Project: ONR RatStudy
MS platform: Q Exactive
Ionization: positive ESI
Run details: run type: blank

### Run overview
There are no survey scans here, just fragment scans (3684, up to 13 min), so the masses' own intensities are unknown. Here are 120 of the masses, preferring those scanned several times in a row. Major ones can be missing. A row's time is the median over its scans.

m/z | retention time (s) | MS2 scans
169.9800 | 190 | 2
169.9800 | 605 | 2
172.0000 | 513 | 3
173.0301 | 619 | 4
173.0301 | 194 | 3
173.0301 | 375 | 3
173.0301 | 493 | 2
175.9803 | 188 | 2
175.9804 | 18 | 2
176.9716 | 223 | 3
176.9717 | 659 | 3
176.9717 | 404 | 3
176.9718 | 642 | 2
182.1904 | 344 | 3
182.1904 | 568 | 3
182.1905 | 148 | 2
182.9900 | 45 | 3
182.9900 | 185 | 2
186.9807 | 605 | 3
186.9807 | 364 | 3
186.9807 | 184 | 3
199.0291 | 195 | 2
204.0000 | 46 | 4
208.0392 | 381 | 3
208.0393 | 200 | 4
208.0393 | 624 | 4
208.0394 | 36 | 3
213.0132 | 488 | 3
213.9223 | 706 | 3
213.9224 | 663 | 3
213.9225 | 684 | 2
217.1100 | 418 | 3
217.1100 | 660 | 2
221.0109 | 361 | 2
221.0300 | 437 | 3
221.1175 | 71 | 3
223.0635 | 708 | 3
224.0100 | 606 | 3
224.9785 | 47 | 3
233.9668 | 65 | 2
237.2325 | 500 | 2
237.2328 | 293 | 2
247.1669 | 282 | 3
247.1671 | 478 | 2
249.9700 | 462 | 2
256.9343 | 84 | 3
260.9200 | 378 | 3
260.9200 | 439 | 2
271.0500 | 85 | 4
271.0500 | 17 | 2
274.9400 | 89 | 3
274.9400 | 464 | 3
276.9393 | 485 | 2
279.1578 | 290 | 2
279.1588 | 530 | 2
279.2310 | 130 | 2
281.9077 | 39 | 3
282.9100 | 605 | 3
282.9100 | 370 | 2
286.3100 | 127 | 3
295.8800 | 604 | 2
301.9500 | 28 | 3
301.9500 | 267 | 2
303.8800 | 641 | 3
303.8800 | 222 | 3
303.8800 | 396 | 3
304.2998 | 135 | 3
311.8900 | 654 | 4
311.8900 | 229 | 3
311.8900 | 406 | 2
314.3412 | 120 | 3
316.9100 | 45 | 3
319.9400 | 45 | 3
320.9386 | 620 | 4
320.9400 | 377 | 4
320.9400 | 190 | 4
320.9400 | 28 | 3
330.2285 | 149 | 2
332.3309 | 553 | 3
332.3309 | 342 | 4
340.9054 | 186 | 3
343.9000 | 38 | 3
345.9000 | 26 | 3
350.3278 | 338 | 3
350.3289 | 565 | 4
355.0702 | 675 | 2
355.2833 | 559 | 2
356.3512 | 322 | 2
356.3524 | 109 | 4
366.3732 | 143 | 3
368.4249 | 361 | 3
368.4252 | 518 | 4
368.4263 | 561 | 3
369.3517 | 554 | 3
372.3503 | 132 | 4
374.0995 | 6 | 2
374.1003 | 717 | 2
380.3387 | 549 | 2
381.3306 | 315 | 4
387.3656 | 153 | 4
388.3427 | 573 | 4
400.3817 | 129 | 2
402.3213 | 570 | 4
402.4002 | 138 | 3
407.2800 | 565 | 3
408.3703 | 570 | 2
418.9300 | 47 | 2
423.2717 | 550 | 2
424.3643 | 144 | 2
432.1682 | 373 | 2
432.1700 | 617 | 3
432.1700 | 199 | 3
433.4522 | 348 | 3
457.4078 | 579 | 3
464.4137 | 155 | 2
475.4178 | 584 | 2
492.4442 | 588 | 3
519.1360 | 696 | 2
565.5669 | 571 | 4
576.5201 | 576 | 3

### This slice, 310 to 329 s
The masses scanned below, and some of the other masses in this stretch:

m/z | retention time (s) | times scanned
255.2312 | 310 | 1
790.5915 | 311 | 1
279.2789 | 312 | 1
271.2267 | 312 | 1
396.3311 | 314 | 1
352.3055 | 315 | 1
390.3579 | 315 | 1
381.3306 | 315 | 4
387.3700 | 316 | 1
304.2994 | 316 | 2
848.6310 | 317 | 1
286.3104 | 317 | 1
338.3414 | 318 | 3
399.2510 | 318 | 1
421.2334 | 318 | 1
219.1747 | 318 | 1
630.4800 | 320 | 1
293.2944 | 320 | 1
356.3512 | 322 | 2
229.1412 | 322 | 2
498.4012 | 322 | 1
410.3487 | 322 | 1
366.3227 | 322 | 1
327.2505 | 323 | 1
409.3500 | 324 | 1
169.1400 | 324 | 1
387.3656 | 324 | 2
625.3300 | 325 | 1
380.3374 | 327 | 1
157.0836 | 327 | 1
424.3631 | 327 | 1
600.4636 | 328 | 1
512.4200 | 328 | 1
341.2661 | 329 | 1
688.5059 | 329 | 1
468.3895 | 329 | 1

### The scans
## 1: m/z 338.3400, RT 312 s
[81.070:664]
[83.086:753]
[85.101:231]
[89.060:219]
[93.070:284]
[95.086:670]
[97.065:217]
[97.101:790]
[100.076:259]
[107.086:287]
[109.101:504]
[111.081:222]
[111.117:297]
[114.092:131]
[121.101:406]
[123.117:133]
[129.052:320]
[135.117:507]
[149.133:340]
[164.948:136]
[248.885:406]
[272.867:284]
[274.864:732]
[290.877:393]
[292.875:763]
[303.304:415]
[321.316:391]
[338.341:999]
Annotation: Best ion formula, uncertain: C22H44NO+.
Assigned peaks:
81.070 = C6H9+
83.086 = C6H11+
85.101 = C6H13+
93.070 = C7H9+
95.086 = C7H11+
97.065 = C6H9O+
97.101 = C7H13+
100.076 = C5H10NO+
107.086 = C8H11+
109.101 = C8H13+
111.081 = C7H11O+
111.117 = C8H15+
114.092 = C6H12NO+
121.101 = C9H13+
123.117 = C9H15+
135.117 = C10H15+
149.133 = C11H17+
303.304 = C22H39+ (H2O + NH3 lost)
321.316 = C22H41O+ (NH3 lost)
338.341 = precursor

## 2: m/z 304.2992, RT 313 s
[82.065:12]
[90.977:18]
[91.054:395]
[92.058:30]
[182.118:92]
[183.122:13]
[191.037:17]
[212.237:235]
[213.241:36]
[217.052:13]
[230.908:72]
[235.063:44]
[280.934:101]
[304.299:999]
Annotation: Benzododecinium, CCCCCCCCCCCC[N+](C)(C)Cc1ccccc1 or a close isomer (C21H38N, [M]+). Class: Benzene and substituted derivatives. This scan alone may not settle the call.
Assigned peaks:
91.054 = C7H7+
212.237 = C14H30N+ (C7H8 lost)
304.299 = precursor

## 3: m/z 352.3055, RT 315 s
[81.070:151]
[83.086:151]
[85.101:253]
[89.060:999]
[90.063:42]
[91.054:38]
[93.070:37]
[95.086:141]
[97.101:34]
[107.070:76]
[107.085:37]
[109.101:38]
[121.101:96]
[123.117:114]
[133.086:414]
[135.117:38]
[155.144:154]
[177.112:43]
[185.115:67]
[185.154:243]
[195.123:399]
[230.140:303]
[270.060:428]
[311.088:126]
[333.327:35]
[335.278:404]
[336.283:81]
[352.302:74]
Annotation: [M+NH4]+ of C18H38O5; a weak lead is 2-[2-[2-(2-decoxyethoxy)ethoxy]ethoxy]ethanol, CCCCCCCCCCOCCOCCOCCOCCO or something close to it. Class: Organooxygen compounds.
Assigned peaks:
81.070 = C6H9+
83.086 = C6H11+
85.101 = C6H13+
95.086 = C7H11+
107.070 = C4H11O3+
121.101 = C9H13+
123.117 = C9H15+
155.144 = C10H19O+
185.154 = C11H21O2+
195.123 = C8H19O5+
335.278 = C18H39O5+ (NH3 lost)
Possible structures for C18H38O5 [M+NH4]+ (probability):
2-[2-[2-(2-decoxyethoxy)ethoxy]ethoxy]ethanol, CCCCCCCCCCOCCOCCOCCOCCO (25%)
2-[2-[2-[2-(8-methylnonoxy)ethoxy]ethoxy]ethoxy]ethanol, CC(C)CCCCCCCOCCOCCOCCOCCO (6%)
not listed (69%)

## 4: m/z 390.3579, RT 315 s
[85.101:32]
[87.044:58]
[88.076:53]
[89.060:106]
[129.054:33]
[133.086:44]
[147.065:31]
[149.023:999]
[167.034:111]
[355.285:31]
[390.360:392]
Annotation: Unassigned.

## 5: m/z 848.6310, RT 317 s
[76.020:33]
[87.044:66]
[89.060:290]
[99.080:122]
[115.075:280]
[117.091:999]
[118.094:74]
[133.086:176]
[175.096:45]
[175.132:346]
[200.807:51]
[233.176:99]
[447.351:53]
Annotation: Best ion formula, uncertain: C42H90NO15+.
Assigned peaks:
87.044 = C4H7O2+
89.060 = C4H9O2+
99.080 = C6H11O+
115.075 = C6H11O2+
117.091 = C6H13O2+
133.086 = C6H13O3+
175.096 = C8H15O4+
175.132 = C9H19O3+
233.176 = C12H25O4+
Possible structures for C42H86O15 [M+NH4]+ (probability):
CC(O)COC(C)COC(C)COC(C)COC(C)COC(C)COC(C)COC(C)COC(C)COC(C)COC(C)COC(C)COC(C)COC(C)CO (18%)
OCCCOCCCOCCCOCCCOCCCOCCCOCCCOCCCOCCCOCCCOCCCOCCCOCCCOCCCO (3%)
not listed (79%)

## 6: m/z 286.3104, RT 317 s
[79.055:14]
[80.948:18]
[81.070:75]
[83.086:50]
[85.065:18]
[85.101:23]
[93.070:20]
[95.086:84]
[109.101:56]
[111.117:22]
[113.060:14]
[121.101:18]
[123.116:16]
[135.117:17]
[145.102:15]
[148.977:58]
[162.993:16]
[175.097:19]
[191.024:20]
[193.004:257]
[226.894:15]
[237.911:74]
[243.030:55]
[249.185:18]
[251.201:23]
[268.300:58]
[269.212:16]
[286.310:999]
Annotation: C18H40NO+; most likely C18H39NO as [M+H]+. No structure assigned.

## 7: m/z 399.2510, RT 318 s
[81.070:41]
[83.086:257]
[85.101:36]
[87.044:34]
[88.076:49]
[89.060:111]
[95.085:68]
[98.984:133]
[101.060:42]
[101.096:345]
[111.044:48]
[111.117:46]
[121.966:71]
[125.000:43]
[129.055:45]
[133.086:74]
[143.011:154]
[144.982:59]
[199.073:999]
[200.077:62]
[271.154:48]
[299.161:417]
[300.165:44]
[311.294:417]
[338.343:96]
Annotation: [M+H]+ of C18H39O7P; probably Tri(butoxyethyl)phosphate, CCCCOCCOP(=O)(OCCOCCCC)OCCOCCCC or a near isomer. Class: Organic phosphoric acids and derivatives.
Assigned peaks:
81.070 = C6H9+
83.086 = C6H11+
89.060 = C4H9O2+
95.085 = C7H11+
98.984 = H4O4P+
101.060 = C5H9O2+
101.096 = C6H13O+
111.044 = C6H7O2+
111.117 = C8H15+
125.000 = C2H6O4P+
129.055 = C6H9O3+
133.086 = C6H13O3+
143.011 = C2H8O5P+
199.073 = C6H16O5P+
299.161 = C12H28O6P+
Possible structures for C18H39O7P [M+H]+ (probability):
Tri(butoxyethyl)phosphate, CCCCOCCOP(=O)(OCCOCCCC)OCCOCCCC (45%)
not listed (55%)

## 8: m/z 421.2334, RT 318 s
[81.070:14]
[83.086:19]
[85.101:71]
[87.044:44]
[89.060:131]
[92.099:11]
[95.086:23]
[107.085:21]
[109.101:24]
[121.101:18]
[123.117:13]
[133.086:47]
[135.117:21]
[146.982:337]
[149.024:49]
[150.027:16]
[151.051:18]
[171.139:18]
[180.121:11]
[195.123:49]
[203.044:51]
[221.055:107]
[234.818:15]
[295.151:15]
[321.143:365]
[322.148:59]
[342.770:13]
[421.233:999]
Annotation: Elutes with scan 7, and the two masses fit one molecule, C18H39O7P, as [M+H]+ there and [M+Na]+ here. Likely Tri(butoxyethyl)phosphate, CCCCOCCOP(=O)(OCCOCCCC)OCCOCCCC (C18H39O7P, [M+Na]+). Class: Organic phosphoric acids and derivatives.
Assigned peaks:
83.086 = C6H11+
85.101 = C6H13+
87.044 = C4H7O2+
89.060 = C4H9O2+
95.086 = C7H11+
107.085 = C8H11+
109.101 = C8H13+
121.101 = C9H13+
133.086 = C6H13O3+
135.117 = C10H15+
146.982 = C2H5NaO4P+
171.139 = C10H19O2+
203.044 = C6H13NaO4P+
221.055 = C6H15NaO5P+
321.143 = C12H27NaO6P+
421.233 = precursor
Possible structures for C18H39O7P [M+Na]+ (probability):
Tri(butoxyethyl)phosphate, CCCCOCCOP(=O)(OCCOCCCC)OCCOCCCC (86%)
not listed (14%)

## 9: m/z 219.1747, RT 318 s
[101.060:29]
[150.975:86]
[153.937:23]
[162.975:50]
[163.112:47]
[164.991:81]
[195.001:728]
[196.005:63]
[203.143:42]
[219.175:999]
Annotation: Best ion formula, uncertain: C15H23O+.

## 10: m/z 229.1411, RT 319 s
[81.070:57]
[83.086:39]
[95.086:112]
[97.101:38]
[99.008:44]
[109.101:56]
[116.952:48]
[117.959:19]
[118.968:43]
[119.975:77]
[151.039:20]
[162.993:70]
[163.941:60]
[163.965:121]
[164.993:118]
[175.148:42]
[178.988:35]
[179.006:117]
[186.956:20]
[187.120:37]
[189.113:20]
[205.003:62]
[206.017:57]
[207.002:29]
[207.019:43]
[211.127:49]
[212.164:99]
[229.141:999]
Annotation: Composition C12H21O4+; not identified further. This scan alone may not settle the call.

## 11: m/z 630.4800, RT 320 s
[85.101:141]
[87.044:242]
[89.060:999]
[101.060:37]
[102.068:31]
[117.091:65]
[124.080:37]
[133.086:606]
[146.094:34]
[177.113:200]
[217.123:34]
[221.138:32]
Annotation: [M+NH4]+ of C31H64O11; a weak lead is CCCCCCCCCCCOCCOCCOCCOCCOCCOCCOCCOCCOCCOCCO or something close to it. Class: Organooxygen compounds.
Assigned peaks:
85.101 = C6H13+
87.044 = C4H7O2+
89.060 = C4H9O2+
117.091 = C6H13O2+
133.086 = C6H13O3+
177.113 = C8H17O4+
Possible structures for C31H64O11 [M+NH4]+ (probability):
CCCCCCCCCCCOCCOCCOCCOCCOCCOCCOCCOCCOCCOCCO (34%)
not listed (66%)

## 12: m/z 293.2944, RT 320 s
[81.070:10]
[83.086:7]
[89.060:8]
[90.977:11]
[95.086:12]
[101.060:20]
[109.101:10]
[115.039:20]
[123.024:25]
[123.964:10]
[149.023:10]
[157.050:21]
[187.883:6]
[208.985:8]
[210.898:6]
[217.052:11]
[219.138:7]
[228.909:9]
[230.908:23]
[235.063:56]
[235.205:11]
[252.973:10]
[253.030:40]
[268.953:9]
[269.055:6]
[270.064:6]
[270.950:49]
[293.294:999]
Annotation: Unassigned.

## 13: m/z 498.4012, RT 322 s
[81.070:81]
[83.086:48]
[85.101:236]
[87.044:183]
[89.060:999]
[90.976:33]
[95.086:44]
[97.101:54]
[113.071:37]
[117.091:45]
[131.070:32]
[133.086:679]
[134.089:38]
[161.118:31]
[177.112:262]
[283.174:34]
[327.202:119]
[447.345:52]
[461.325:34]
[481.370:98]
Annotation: [M+NH4]+ of C25H52O8; a weak lead is CCCCCCCCCCCOCCOCCOCCOCCOCCOCCOCCO or something close to it. Class: Organooxygen compounds.
Assigned peaks:
81.070 = C6H9+
83.086 = C6H11+
85.101 = C6H13+
87.044 = C4H7O2+
89.060 = C4H9O2+
95.086 = C7H11+
97.101 = C7H13+
117.091 = C6H13O2+
133.086 = C6H13O3+
177.112 = C8H17O4+
327.202 = C14H31O8+
481.370 = C25H53O8+ (NH3 lost)
Possible structures for C25H52O8 [M+NH4]+ (probability):
CCCCCCCCCCCOCCOCCOCCOCCOCCOCCOCCO (33%)
not listed (67%)

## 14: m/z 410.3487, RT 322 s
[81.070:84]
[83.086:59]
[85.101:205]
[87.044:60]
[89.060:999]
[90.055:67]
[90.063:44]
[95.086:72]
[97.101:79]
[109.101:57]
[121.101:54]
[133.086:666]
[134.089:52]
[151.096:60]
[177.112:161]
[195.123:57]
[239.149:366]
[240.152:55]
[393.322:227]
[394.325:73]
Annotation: [M+NH4]+ of C21H44O6; a weak lead is 2-[2-[2-[2-(2-undecoxyethoxy)ethoxy]ethoxy]ethoxy]ethanol, CCCCCCCCCCCOCCOCCOCCOCCOCCO or something close to it. Class: Organooxygen compounds.
Assigned peaks:
81.070 = C6H9+
83.086 = C6H11+
85.101 = C6H13+
87.044 = C4H7O2+
95.086 = C7H11+
97.101 = C7H13+
109.101 = C8H13+
121.101 = C9H13+
151.096 = C6H15O4+
195.123 = C8H19O5+
239.149 = C10H23O6+
393.322 = C21H45O6+ (NH3 lost)
Possible structures for C21H44O6 [M+NH4]+ (probability):
2-[2-[2-[2-(2-undecoxyethoxy)ethoxy]ethoxy]ethoxy]ethanol, CCCCCCCCCCCOCCOCCOCCOCCOCCO (38%)
CC(C)CCCCCCCCOCCOCCOCCOCCOCCO (5%)
not listed (57%)

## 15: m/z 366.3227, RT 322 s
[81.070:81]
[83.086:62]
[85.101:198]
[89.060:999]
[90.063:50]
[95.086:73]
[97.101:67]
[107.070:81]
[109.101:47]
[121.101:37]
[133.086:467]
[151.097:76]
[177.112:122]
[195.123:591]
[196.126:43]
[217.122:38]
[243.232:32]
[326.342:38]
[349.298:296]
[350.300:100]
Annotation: [M+NH4]+ of C19H40O5; a weak lead is 2-[2-[2-(2-undecoxyethoxy)ethoxy]ethoxy]ethanol, CCCCCCCCCCCOCCOCCOCCOCCO or something close to it.
Assigned peaks:
81.070 = C6H9+
83.086 = C6H11+
85.101 = C6H13+
95.086 = C7H11+
97.101 = C7H13+
107.070 = C4H11O3+
109.101 = C8H13+
151.097 = C6H15O4+
195.123 = C8H19O5+
Possible structures for C19H40O5 [M+NH4]+ (probability):
2-[2-[2-(2-undecoxyethoxy)ethoxy]ethoxy]ethanol, CCCCCCCCCCCOCCOCCOCCOCCO (30%)
not listed (70%)

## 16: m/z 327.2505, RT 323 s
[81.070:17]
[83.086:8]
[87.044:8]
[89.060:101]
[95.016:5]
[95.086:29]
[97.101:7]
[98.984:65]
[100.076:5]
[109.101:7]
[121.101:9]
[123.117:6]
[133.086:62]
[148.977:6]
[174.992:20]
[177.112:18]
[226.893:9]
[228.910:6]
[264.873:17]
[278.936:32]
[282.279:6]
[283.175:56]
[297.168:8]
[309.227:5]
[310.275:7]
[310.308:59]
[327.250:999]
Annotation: Composition C17H36NaO4+; not identified further. Another ion of the same compound would help confirm this.

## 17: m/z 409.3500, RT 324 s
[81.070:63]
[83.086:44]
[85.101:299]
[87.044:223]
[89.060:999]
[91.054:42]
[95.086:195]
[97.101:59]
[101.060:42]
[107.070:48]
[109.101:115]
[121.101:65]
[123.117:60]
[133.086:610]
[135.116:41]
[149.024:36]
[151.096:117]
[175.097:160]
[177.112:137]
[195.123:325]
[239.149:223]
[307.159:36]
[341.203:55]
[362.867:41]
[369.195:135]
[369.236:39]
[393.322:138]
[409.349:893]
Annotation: No confident match or formula.

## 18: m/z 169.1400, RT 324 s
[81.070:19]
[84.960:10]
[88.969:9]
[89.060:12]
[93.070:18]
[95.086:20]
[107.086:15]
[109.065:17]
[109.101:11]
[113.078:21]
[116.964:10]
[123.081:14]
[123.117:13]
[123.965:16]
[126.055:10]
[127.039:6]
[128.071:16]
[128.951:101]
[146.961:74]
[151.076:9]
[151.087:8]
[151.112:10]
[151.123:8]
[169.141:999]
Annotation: Precursor loses C4H8 to 113.078.

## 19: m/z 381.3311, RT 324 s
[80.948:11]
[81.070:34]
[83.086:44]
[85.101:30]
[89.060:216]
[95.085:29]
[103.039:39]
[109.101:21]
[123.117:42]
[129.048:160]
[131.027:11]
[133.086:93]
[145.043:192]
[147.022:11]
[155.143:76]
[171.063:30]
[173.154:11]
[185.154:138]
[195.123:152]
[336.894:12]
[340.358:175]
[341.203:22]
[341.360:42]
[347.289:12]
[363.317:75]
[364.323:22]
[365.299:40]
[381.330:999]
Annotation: Unknown.

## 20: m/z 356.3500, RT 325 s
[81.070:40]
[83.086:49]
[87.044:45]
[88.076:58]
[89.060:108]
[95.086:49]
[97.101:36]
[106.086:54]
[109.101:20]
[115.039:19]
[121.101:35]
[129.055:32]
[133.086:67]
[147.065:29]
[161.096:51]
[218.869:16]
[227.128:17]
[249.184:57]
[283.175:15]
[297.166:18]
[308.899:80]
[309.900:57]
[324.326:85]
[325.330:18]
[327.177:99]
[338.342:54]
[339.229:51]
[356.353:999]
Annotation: Best ion formula, uncertain: C22H46NO2+. This scan alone may not settle the call.
Assigned peaks:
81.070 = C6H9+
83.086 = C6H11+
87.044 = C4H7O2+
88.076 = C4H10NO+
95.086 = C7H11+
97.101 = C7H13+
106.086 = C4H12NO2+
109.101 = C8H13+
121.101 = C9H13+
324.326 = C21H42NO+ (CH4O lost)
338.342 = C22H44NO+ (H2O lost)
356.353 = precursor

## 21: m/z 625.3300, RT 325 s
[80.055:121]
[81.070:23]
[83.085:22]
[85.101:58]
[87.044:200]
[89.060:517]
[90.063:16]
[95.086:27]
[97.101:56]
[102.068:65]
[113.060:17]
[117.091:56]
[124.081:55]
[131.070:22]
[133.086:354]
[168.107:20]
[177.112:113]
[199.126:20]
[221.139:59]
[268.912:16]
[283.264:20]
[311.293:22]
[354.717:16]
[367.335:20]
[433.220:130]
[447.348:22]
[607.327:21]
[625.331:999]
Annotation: Unassigned.

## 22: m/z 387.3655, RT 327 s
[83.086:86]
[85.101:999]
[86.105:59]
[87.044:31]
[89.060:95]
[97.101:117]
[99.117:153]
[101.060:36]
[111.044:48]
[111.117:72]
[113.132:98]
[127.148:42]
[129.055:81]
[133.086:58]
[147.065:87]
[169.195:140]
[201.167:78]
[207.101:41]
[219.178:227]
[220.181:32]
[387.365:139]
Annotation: Not annotated.

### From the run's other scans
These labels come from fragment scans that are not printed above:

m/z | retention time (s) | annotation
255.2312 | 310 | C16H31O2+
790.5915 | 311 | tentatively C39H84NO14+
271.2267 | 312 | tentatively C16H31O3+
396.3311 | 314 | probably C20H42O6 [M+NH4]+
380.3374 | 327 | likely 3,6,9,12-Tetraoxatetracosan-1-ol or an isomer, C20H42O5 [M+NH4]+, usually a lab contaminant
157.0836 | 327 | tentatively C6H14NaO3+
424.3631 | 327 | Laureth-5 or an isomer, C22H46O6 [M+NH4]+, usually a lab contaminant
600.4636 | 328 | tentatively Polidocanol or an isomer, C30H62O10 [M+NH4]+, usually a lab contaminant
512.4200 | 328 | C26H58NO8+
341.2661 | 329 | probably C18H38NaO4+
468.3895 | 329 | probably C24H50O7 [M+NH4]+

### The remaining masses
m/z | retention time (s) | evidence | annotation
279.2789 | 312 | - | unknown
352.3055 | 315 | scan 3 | tentatively 2-[2-[2-(2-decoxyethoxy)ethoxy]ethoxy]ethanol or an isomer, C18H38O5 [M+NH4]+, usually a lab contaminant
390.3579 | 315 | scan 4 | unknown
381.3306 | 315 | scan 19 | unknown
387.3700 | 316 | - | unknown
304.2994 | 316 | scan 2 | likely Benzododecinium or an isomer, C21H38N [M]+, usually a lab contaminant
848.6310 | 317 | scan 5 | tentatively C42H90NO15+
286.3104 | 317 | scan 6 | probably C18H39NO [M+H]+
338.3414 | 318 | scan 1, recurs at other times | tentatively C22H44NO+ (perhaps background, or a peak's tail)
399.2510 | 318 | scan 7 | likely Tri(butoxyethyl)phosphate or an isomer, C18H39O7P [M+H]+, usually a lab contaminant
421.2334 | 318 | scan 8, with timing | probably [M+Na]+ of the molecule that gives 399.2510 (likely Tri(butoxyethyl)phosphate or an isomer), usually a lab contaminant
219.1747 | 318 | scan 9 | tentatively C15H23O+
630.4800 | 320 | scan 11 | tentatively CCCCCCCCCCCOCCOCCOCCOCCOCCOCCOCCOCCOCCOCCO or an isomer, C31H64O11 [M+NH4]+, usually a lab contaminant
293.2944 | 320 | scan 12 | unknown
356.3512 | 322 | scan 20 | tentatively C22H46NO2+
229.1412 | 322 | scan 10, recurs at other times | probably C12H21O4+ (perhaps background, or a peak's tail)
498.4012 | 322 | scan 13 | tentatively CCCCCCCCCCCOCCOCCOCCOCCOCCOCCOCCO or an isomer, C25H52O8 [M+NH4]+, usually a lab contaminant
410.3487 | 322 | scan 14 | tentatively 2-[2-[2-[2-(2-undecoxyethoxy)ethoxy]ethoxy]ethoxy]ethanol or an isomer, C21H44O6 [M+NH4]+, usually a lab contaminant
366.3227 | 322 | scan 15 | tentatively 2-[2-[2-(2-undecoxyethoxy)ethoxy]ethoxy]ethanol or an isomer, C19H40O5 [M+NH4]+, usually a lab contaminant
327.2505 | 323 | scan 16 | probably C17H36NaO4+
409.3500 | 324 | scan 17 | unknown
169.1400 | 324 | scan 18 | unknown
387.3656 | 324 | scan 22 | unknown
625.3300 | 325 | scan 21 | unknown
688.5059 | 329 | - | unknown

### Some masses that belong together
- At 318 s, 2 masses probably come from one molecule, likely Tri(butoxyethyl)phosphate or an isomer (C18H39O7P), usually a lab contaminant: 399.2510 [M+H]+ and 421.2334 [M+Na]+.